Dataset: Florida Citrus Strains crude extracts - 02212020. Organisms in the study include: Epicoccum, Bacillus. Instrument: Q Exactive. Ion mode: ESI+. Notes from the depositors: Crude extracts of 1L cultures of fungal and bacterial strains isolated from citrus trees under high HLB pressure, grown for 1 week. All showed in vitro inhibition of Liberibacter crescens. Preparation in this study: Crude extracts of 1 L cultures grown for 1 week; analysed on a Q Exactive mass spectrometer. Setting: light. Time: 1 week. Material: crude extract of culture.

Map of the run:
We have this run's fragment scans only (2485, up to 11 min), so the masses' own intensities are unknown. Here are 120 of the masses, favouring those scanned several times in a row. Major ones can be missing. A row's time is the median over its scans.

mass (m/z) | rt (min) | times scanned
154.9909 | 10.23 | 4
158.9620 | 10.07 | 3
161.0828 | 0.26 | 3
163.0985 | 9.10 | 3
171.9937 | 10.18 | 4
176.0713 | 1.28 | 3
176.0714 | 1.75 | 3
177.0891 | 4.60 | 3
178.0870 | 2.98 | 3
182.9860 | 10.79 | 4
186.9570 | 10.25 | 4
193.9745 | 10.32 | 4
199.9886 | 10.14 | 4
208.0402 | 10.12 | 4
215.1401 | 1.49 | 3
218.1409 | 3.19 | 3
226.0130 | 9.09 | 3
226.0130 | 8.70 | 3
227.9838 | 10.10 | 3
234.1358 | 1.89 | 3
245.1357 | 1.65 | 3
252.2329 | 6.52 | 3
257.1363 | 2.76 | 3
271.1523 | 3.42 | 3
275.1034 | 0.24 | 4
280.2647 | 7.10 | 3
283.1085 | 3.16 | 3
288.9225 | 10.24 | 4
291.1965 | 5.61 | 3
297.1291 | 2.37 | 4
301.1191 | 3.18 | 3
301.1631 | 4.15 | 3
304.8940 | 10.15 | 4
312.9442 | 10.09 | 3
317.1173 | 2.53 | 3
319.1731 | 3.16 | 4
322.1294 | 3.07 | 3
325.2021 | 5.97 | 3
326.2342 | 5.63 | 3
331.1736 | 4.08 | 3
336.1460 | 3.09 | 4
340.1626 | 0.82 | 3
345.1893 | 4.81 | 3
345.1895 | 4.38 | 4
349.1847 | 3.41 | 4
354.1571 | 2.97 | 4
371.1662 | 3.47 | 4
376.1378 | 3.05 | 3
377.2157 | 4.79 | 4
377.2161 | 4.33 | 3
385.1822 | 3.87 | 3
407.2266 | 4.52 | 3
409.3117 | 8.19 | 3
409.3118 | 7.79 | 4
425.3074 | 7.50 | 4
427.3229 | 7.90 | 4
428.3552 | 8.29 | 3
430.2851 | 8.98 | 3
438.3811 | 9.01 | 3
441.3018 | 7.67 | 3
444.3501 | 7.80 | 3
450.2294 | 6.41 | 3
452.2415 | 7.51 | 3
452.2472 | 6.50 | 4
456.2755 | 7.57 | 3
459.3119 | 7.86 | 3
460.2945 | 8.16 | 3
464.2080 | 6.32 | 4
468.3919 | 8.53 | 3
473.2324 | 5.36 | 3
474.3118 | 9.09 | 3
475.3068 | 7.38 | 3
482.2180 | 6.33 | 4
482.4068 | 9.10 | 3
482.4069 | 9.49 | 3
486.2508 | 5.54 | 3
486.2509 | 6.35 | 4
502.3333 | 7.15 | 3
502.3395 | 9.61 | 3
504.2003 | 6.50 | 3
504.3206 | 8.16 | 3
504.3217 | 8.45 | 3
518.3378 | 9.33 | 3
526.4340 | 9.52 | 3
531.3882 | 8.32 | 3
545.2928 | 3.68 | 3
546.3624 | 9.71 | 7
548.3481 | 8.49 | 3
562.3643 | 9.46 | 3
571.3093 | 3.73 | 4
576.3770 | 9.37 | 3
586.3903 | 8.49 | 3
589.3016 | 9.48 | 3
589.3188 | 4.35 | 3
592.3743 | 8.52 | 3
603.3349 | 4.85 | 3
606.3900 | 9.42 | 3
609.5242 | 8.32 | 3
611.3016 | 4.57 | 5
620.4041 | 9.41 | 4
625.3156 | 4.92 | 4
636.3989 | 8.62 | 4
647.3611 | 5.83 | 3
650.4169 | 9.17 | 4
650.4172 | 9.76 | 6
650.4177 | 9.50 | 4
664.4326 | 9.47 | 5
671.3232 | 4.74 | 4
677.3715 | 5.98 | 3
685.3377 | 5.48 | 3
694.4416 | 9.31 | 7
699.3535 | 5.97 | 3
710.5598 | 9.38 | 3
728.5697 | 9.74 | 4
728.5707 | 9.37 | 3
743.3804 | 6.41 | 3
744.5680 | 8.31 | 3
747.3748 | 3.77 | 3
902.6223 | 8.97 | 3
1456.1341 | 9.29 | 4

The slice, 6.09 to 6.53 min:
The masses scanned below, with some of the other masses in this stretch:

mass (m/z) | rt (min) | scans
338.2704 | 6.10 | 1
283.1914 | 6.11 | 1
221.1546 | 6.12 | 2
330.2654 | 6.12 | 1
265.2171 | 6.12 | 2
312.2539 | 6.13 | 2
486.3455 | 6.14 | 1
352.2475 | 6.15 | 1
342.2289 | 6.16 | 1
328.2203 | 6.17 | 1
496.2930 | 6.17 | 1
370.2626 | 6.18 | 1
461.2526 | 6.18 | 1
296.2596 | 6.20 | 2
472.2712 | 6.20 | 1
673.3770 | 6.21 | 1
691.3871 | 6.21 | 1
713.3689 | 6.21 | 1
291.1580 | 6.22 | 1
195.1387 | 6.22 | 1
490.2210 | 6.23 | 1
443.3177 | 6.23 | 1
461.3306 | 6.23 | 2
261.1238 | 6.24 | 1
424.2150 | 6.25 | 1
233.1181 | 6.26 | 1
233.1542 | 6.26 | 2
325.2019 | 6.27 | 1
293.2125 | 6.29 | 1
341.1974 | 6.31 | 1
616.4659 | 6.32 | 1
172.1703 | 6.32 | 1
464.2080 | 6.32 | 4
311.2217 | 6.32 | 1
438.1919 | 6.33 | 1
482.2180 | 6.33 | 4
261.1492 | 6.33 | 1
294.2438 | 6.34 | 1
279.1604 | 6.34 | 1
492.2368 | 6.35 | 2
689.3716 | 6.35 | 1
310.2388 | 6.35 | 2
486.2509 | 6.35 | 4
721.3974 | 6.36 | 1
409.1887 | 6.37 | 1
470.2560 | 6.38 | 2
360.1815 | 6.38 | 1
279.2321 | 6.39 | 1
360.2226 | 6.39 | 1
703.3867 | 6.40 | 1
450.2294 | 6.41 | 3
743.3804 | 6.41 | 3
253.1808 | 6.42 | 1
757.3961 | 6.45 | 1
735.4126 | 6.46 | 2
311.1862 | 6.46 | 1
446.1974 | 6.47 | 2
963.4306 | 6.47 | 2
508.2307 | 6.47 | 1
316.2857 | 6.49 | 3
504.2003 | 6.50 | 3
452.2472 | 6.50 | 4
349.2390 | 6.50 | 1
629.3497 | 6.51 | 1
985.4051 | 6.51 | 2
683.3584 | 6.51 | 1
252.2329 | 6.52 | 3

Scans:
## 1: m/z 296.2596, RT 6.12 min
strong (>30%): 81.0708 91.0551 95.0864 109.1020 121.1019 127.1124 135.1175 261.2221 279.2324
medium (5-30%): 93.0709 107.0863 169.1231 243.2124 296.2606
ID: Ion formula C18H34NO2+; adduct and structure open.
Fragment ions:
296.2606: precursor
279.2324: C18H31O2+ (loss of NH3)
261.2221: C18H29O+ (loss of H2O + NH3)
243.2124: C18H27+ (loss of 2 H2O + NH3)
169.1231: C10H17O2+
135.1175: C10H15+
127.1124: C8H15O+
121.1019: C9H13+
109.1020: C8H13+
107.0863: C8H11+
95.0864: C7H11+
93.0709: C7H9+
91.0551: C7H7+
81.0708: C6H9+

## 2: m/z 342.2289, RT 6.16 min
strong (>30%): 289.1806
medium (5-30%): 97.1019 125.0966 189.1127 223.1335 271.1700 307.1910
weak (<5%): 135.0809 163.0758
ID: Ion formula C18H32NO5+; adduct and structure open.
Fragment ions:
307.1910: C18H27O4+ (loss of H2O + NH3)
289.1806: C18H25O3+ (loss of 2 H2O + NH3)
271.1700: C18H23O2+
223.1335: C13H19O3+
189.1127: C9H17O4+
163.0758: C10H11O2+
135.0809: C9H11O+
125.0966: C8H13O+
97.1019: C7H13+

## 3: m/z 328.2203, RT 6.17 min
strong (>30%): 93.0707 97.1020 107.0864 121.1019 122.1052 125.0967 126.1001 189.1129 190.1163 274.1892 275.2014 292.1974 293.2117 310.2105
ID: Mass differences fit H2O to 310.2105, 3 H2O to 274.1892. Small ions: 125.0967 C8H13O+, 121.1019 C9H13+, 107.0864 C8H11+, 97.1020 C7H13+, 93.0707 C7H9+. No confident formula. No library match.

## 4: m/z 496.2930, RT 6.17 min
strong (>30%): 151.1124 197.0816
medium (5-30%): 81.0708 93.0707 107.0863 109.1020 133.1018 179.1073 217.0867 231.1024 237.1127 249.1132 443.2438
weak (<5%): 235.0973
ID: C26H42NO8+; most likely C26H38O8 as [M+NH4]+. No structure assigned.
Fragment ions:
443.2438: C26H35O6+ (loss of 2 H2O + NH3)
249.1132: C14H17O4+
237.1127: C13H17O4+
235.0973: C13H15O4+
231.1024: C14H15O3+
217.0867: C13H13O3+
197.0816: C10H13O4+
179.1073: C11H15O2+
151.1124: C10H15O+
133.1018: C10H13+
109.1020: C8H13+
107.0863: C8H11+
93.0707: C7H9+
81.0708: C6H9+

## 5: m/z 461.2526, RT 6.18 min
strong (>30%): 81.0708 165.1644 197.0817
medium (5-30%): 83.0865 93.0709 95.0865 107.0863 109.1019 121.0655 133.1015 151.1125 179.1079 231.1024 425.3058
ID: Small ions: 165.1644 C12H21+, 151.1125 C10H15O+, 133.1015 C10H13+, 121.0655 C8H9O+, 109.1019 C8H13+, 107.0863 C8H11+, 95.0865 C7H11+, 93.0709 C7H9+, 83.0865 C6H11+, 81.0708 C6H9+. No confident formula. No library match.

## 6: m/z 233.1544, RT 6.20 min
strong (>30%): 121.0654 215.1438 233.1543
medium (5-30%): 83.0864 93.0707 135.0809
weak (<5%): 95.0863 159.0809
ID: Ion formula C15H21O2+; adduct and structure open.
Fragment ions:
233.1543: precursor
215.1438: C15H19O+ (loss of H2O)
159.0809: C11H11O+ (loss of C4H10O)
135.0809: C9H11O+ (loss of C6H10O)
121.0654: C8H9O+
95.0863: C7H11+
93.0707: C7H9+
83.0864: C6H11+

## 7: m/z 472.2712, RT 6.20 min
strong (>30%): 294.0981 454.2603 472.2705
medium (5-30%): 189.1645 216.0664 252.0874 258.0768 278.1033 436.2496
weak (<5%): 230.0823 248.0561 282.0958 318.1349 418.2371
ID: Ion formula C27H38NO6+; adduct and structure open.
Fragment ions:
472.2705: precursor
454.2603: C27H36NO5+ (loss of H2O)
436.2496: C27H34NO4+ (loss of 2 H2O)
318.1349: C17H20NO5+
294.0981: C14H16NO6+
278.1033: C14H16NO5+
258.0768: C14H12NO4+
252.0874: C12H14NO5+
248.0561: C12H10NO5+
230.0823: C13H12NO3+
216.0664: C12H10NO3+
189.1645: C14H21+

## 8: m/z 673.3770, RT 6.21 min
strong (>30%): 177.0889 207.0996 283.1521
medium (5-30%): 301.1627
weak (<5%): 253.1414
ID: Ranked ion formulas (unconfirmed): C32H58NaO13+ 0.23. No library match.

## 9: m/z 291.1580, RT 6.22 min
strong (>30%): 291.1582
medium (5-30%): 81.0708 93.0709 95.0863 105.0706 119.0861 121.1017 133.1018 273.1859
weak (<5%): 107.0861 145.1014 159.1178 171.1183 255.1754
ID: Ion formula C15H24NaO4+; adduct and structure open. This ion alone may not settle the call.
Fragment ions:
291.1582: precursor
171.1183: C13H15+
159.1178: C12H15+
145.1014: C11H13+
133.1018: C10H13+
121.1017: C9H13+
119.0861: C9H11+
107.0861: C8H11+
105.0706: C8H9+
95.0863: C7H11+
93.0709: C7H9+
81.0708: C6H9+

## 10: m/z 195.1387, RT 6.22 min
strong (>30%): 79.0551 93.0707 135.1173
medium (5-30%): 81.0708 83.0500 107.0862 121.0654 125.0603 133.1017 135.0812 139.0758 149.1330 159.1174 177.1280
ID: Ion formula C12H19O2+; adduct and structure open.
Fragment ions:
177.1280: C12H17O+ (loss of H2O)
159.1174: C12H15+ (loss of 2 H2O)
149.1330: C11H17+ (loss of CH2O2)
139.0758: C8H11O2+ (loss of C4H8)
135.1173: C10H15+ (loss of C2H4O2)
135.0812: C9H11O+ (loss of C3H8O)
133.1017: C10H13+ (loss of C2H6O2)
125.0603: C7H9O2+ (loss of C5H10)
121.0654: C8H9O+ (loss of C4H10O)
107.0862: C8H11+ (loss of C4H8O2)
93.0707: C7H9+
83.0500: C5H7O+
81.0708: C6H9+
79.0551: C6H7+

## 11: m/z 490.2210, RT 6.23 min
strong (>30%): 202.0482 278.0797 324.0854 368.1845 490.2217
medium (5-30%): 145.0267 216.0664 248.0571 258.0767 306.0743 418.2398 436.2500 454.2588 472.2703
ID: Tentative composition C27H33NNaO6+. This ion alone may not settle the call.
Fragment ions:
490.2217: precursor
368.1845: C20H27NNaO4+
324.0854: C16H15NNaO5+
306.0743: C16H13NNaO4+
278.0797: C15H13NNaO3+
258.0767: C14H12NO4+
248.0571: C12H10NO5+
216.0664: C12H10NO3+
202.0482: C9H9NNaO3+
145.0267: C7H6NaO2+

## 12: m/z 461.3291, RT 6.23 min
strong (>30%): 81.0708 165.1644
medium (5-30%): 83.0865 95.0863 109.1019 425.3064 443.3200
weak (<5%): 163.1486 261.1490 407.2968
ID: C28H45O5+; most likely C28H44O5 as [M+H]+. No structure assigned.
Fragment ions:
425.3064: C28H41O3+ (loss of 2 H2O)
407.2968: C28H39O2+ (loss of 3 H2O)
261.1490: C16H21O3+
165.1644: C12H21+
163.1486: C12H19+
109.1019: C8H13+
95.0863: C7H11+
83.0865: C6H11+
81.0708: C6H9+

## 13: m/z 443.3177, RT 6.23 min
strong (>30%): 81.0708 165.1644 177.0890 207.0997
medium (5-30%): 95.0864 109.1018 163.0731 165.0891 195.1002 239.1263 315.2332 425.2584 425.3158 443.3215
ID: Tentative composition C28H43O4+.

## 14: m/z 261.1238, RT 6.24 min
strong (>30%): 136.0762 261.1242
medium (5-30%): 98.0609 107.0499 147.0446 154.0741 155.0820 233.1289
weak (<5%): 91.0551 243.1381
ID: Formula C14H16N2O3, ion [M+H]+. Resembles cyclo(tyrosyl-prolyl) (C1(=O)C(Cc2ccc(O)cc2)NC(=O)C2CCCN12) but not peak for peak; possibly an isomer.
Fragment ions:
261.1242: precursor
233.1289: C13H17N2O2+ (loss of CO)
155.0820: C7H11N2O2+
147.0446: C9H7O2+
136.0762: C8H10NO+
107.0499: C7H7O+
98.0609: C5H8NO+

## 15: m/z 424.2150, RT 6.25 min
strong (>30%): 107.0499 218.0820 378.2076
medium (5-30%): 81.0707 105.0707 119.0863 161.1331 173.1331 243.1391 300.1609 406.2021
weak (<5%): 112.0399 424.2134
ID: Ranked ion formulas (unconfirmed): C25H30NO5+ 0.83. Under C25H30NO5+: fragments: 406.2021 C25H28NO4+, 378.2076 C24H28NO3+, 300.1609 C18H22NO3+, 243.1391 C16H19O2+, 218.0820 C12H12NO3+, 173.1331 C13H17+, 161.1331 C12H17+, 119.0863 C9H11+, 112.0399 C5H6NO2+, 107.0499 C7H7O+, 105.0707 C8H9+, 81.0707 C6H9+. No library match.

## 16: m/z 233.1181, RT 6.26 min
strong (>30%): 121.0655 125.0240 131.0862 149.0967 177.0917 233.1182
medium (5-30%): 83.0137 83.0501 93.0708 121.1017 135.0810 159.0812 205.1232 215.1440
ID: Ion formula C14H17O3+; adduct and structure open.
Fragment ions:
233.1182: precursor
205.1232: C13H17O2+ (loss of CO)
177.0917: C11H13O2+ (loss of C3H4O)
159.0812: C11H11O+ (loss of C3H6O2)
149.0967: C10H13O+ (loss of C4H4O2)
135.0810: C9H11O+ (loss of C5H6O2)
131.0862: C10H11+
125.0240: C6H5O3+
121.1017: C9H13+
121.0655: C8H9O+
93.0708: C7H9+
83.0501: C5H7O+
83.0137: C4H3O2+

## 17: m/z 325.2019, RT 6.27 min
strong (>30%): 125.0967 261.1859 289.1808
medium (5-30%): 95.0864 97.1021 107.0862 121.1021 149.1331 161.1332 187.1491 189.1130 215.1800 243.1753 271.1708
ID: C18H29O5+; most likely C18H28O5 as [M+H]+. No structure assigned.
Fragment ions:
289.1808: C18H25O3+ (loss of 2 H2O)
271.1708: C18H23O2+ (loss of 3 H2O)
261.1859: C17H25O2+ (loss of CH2O2 + H2O)
243.1753: C17H23O+
215.1800: C16H23+
189.1130: C9H17O4+
187.1491: C14H19+
161.1332: C12H17+
149.1331: C11H17+
125.0967: C8H13O+
121.1021: C9H13+
107.0862: C8H11+
97.1021: C7H13+
95.0864: C7H11+

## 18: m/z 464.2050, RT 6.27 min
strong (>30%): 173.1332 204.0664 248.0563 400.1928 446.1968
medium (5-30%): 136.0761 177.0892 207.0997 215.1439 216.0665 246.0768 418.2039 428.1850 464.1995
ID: Mass differences fit 2 H2O to 428.1850. Small ions: 173.1332 C13H17+. Ranked ion formulas (unconfirmed): C25H31NNaO6+ 0.16. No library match.

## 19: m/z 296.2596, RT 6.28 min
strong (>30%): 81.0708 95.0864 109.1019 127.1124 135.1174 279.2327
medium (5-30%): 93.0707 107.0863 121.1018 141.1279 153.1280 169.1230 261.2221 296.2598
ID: Ion formula C18H34NO2+; adduct and structure open.
Fragment ions:
296.2598: precursor
279.2327: C18H31O2+ (loss of NH3)
261.2221: C18H29O+ (loss of H2O + NH3)
169.1230: C10H17O2+
153.1280: C10H17O+
141.1279: C9H17O+
135.1174: C10H15+
127.1124: C8H15O+
121.1018: C9H13+
109.1019: C8H13+
107.0863: C8H11+
95.0864: C7H11+
93.0707: C7H9+
81.0708: C6H9+

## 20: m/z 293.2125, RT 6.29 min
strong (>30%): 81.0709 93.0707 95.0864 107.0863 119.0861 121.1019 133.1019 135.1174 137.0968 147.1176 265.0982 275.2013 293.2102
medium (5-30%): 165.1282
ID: Mass differences fit H2O to 275.2013. Small ions: 165.1282 C11H17O+, 147.1176 C11H15+, 137.0968 C9H13O+, 135.1174 C10H15+, 133.1019 C10H13+, 121.1019 C9H13+, 119.0861 C9H11+, 107.0863 C8H11+, 95.0864 C7H11+, 93.0707 C7H9+, 81.0709 C6H9+. No confident formula. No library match.

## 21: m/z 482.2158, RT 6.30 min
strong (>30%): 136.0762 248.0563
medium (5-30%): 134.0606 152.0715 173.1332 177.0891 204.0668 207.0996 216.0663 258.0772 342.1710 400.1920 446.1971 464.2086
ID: Small ions: 173.1332 C13H17+, 152.0715 C8H10NO2+, 136.0762 C8H10NO+. Ranked ion formulas (unconfirmed): C25H33NNaO7+ 0.38. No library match.

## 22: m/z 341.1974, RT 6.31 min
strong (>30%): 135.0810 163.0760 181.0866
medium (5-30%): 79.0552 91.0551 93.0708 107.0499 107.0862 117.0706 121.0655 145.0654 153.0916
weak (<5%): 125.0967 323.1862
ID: Ion formula C18H29O6+; adduct and structure open.
Fragment ions:
323.1862: C18H27O5+ (loss of H2O)
181.0866: C10H13O3+
163.0760: C10H11O2+
153.0916: C9H13O2+
145.0654: C10H9O+
135.0810: C9H11O+
125.0967: C8H13O+
121.0655: C8H9O+
117.0706: C9H9+
107.0862: C8H11+
107.0499: C7H7O+
93.0708: C7H9+
91.0551: C7H7+
79.0552: C6H7+

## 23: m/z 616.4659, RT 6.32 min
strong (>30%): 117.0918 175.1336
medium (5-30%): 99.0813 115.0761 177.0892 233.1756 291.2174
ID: [M+NH4]+ of C30H62O11: PPG (10), CC(O)COC(C)COC(C)COC(C)COC(C)COC(C)COC(C)COC(C)COC(C)COC(C)CO, or an isomer much like it.
Ranked candidates for C30H62O11 [M+NH4]+:
PPG (10), CC(O)COC(C)COC(C)COC(C)COC(C)COC(C)COC(C)COC(C)COC(C)COC(C)CO 0.48
CC(O)COC(C)COC(C)COC(C)COC(C)COCC(C)OCC(C)OCC(C)OCC(C)OCC(C)O 0.10
none of these 0.42
Fragment ions:
291.2174: C15H31O5+
233.1756: C12H25O4+
175.1336: C9H19O3+
117.0918: C6H13O2+
115.0761: C6H11O2+
99.0813: C6H11O+

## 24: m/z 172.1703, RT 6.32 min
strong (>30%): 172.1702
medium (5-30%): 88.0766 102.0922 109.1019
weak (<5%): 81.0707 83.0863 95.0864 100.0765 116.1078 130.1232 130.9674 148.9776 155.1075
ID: C10H22NO+; most likely C10H21NO as [M+H]+. No structure assigned.
Ranked candidates for C10H21NO [M+H]+:
Decanamide, CCCCCCCCCC(N)=O 0.20
none of these 0.80
Fragment ions:
172.1702: precursor
130.1232: C7H16NO+ (loss of C3H6)
116.1078: C6H14NO+ (loss of C4H8)
109.1019: C8H13+
102.0922: C5H12NO+ (loss of C5H10)
100.0765: C5H10NO+ (loss of C5H12)
95.0864: C7H11+
88.0766: C4H10NO+ (loss of C6H12)
83.0863: C6H11+ (loss of C4H11NO)
81.0707: C6H9+

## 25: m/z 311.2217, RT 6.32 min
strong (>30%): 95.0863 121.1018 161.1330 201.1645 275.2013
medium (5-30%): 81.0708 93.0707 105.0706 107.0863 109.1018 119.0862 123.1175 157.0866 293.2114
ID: Ion formula C18H31O4+; adduct and structure open.
Fragment ions:
275.2013: C18H27O2+ (loss of 2 H2O)
201.1645: C15H21+
161.1330: C12H17+
157.0866: C8H13O3+
123.1175: C9H15+
121.1018: C9H13+
119.0862: C9H11+
109.1018: C8H13+
107.0863: C8H11+
105.0706: C8H9+
95.0863: C7H11+
93.0707: C7H9+
81.0708: C6H9+

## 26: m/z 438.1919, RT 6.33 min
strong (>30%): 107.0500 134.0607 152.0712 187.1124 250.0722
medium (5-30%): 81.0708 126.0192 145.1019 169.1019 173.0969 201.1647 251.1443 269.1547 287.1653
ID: Tentative composition C25H28NO6+.
Fragment ions:
287.1653: C18H23O3+
269.1547: C18H21O2+
251.1443: C18H19O+
250.0722: C12H12NO5+
201.1647: C15H21+
187.1124: C13H15O+
173.0969: C12H13O+
169.1019: C13H13+
152.0712: C8H10NO2+
145.1019: C11H13+
134.0607: C8H8NO+
126.0192: C5H4NO3+
107.0500: C7H7O+
81.0708: C6H9+

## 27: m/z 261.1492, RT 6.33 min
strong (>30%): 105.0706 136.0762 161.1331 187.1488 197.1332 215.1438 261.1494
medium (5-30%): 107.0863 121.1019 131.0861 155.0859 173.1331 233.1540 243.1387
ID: C16H21O3+; most likely C16H20O3 as [M+H]+. No structure assigned.
Fragment ions:
261.1494: precursor
243.1387: C16H19O2+ (loss of H2O)
233.1540: C15H21O2+ (loss of CO)
215.1438: C15H19O+ (loss of CH2O2)
197.1332: C15H17+ (loss of CH2O2 + H2O)
187.1488: C14H19+ (loss of C2H2O3)
173.1331: C13H17+ (loss of C3H4O3)
161.1331: C12H17+
155.0859: C12H11+
131.0861: C10H11+
121.1019: C9H13+
107.0863: C8H11+
105.0706: C8H9+

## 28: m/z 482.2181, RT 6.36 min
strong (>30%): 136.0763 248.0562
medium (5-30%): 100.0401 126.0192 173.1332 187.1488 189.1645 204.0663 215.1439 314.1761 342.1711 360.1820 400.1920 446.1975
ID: Ion formula C27H32NO7+; adduct and structure open.
Fragment ions:
446.1975: C27H28NO5+ (loss of 2 H2O)
400.1920: C26H26NO3+
360.1820: C20H26NO5+
342.1711: C20H24NO4+
314.1761: C19H24NO3+
248.0562: C12H10NO5+
215.1439: C15H19O+
204.0663: C11H10NO3+
189.1645: C14H21+
187.1488: C14H19+
173.1332: C13H17+
136.0763: C8H10NO+
126.0192: C5H4NO3+
100.0401: C4H6NO2+

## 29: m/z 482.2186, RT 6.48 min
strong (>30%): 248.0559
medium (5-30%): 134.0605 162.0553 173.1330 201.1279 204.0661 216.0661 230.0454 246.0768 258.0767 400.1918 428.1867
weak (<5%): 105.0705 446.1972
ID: Tentative composition C27H32NO7+. This ion alone may not settle the call.
Fragment ions:
446.1972: C27H28NO5+ (loss of 2 H2O)
428.1867: C27H26NO4+ (loss of 3 H2O)
400.1918: C26H26NO3+
258.0767: C14H12NO4+
248.0559: C12H10NO5+
246.0768: C13H12NO4+
230.0454: C12H8NO4+
216.0661: C12H10NO3+
204.0661: C11H10NO3+
201.1279: C14H17O+
173.1330: C13H17+
162.0553: C9H8NO2+
134.0605: C8H8NO+
105.0705: C8H9+

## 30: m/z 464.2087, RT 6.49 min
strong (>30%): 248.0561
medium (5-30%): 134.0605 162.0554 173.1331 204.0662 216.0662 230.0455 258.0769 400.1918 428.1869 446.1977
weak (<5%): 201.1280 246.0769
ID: Ion formula C27H30NO6+; adduct and structure open.
Fragment ions:
446.1977: C27H28NO5+ (loss of H2O)
428.1869: C27H26NO4+ (loss of 2 H2O)
400.1918: C26H26NO3+ (loss of CH2O2 + H2O)
258.0769: C14H12NO4+
248.0561: C12H10NO5+
246.0769: C13H12NO4+
230.0455: C12H8NO4+
216.0662: C12H10NO3+
204.0662: C11H10NO3+
201.1280: C14H17O+
173.1331: C13H17+
162.0554: C9H8NO2+
134.0605: C8H8NO+

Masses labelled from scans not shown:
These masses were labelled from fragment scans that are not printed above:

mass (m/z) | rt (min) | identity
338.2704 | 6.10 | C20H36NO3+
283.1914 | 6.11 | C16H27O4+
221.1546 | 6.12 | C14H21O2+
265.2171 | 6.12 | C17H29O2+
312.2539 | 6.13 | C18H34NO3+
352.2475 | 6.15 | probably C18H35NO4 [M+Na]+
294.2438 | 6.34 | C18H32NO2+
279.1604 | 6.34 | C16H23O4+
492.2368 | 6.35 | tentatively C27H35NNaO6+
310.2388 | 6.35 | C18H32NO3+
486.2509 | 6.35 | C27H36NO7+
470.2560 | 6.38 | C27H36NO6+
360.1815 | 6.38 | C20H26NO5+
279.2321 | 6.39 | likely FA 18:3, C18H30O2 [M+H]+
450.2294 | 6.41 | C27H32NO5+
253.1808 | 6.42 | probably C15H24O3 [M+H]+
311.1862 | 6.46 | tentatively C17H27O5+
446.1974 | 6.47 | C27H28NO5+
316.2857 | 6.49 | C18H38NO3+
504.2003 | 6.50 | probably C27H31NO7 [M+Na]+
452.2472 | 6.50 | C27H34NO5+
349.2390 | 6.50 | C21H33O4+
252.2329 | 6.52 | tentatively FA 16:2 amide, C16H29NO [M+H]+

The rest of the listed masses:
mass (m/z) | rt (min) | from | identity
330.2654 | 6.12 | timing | probably [M+H]+ of the molecule that gives 352.2475 (C18H35NO4)
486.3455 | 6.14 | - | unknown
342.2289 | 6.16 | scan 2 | C18H32NO5+
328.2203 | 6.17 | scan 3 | unknown
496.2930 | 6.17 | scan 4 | probably C26H38O8 [M+NH4]+
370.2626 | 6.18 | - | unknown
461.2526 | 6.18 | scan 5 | unknown
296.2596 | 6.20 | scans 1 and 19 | C18H34NO2+
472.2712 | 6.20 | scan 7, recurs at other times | C27H38NO6+ (perhaps background, or a peak's tail)
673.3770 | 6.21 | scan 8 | unknown
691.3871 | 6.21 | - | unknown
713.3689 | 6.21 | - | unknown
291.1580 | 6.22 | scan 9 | probably C15H24NaO4+
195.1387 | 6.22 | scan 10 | C12H19O2+
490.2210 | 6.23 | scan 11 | tentatively C27H33NNaO6+
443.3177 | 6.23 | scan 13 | tentatively C28H43O4+
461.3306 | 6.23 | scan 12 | probably C28H44O5 [M+H]+
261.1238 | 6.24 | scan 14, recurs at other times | tentatively cyclo(tyrosyl-prolyl) or an isomer, C14H16N2O3 [M+H]+ (perhaps background, or a peak's tail)
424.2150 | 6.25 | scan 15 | unknown
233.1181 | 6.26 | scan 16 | C14H17O3+
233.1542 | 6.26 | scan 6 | C15H21O2+
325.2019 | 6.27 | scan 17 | probably C18H28O5 [M+H]+
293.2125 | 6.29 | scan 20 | unknown
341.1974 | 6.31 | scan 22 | C18H29O6+
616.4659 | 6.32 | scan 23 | PPG (10) or an isomer, C30H62O11 [M+NH4]+, usually a lab contaminant
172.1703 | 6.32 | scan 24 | probably C10H21NO [M+H]+
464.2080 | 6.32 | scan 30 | C27H30NO6+
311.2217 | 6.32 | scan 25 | C18H31O4+
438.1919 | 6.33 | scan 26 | tentatively C25H28NO6+
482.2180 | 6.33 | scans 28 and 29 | C27H32NO7+
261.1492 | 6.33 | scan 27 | probably C16H20O3 [M+H]+
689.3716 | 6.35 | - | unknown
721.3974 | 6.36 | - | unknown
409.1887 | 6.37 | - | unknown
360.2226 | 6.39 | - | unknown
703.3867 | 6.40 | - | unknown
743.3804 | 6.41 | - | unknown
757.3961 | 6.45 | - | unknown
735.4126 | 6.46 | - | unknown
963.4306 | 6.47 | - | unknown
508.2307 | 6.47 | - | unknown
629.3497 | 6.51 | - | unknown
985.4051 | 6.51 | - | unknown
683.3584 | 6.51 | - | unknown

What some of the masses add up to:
- At 6.15 min, 2 masses probably come from one molecule, C18H35NO4: 352.2475 [M+Na]+ and 330.2654 [M+H]+.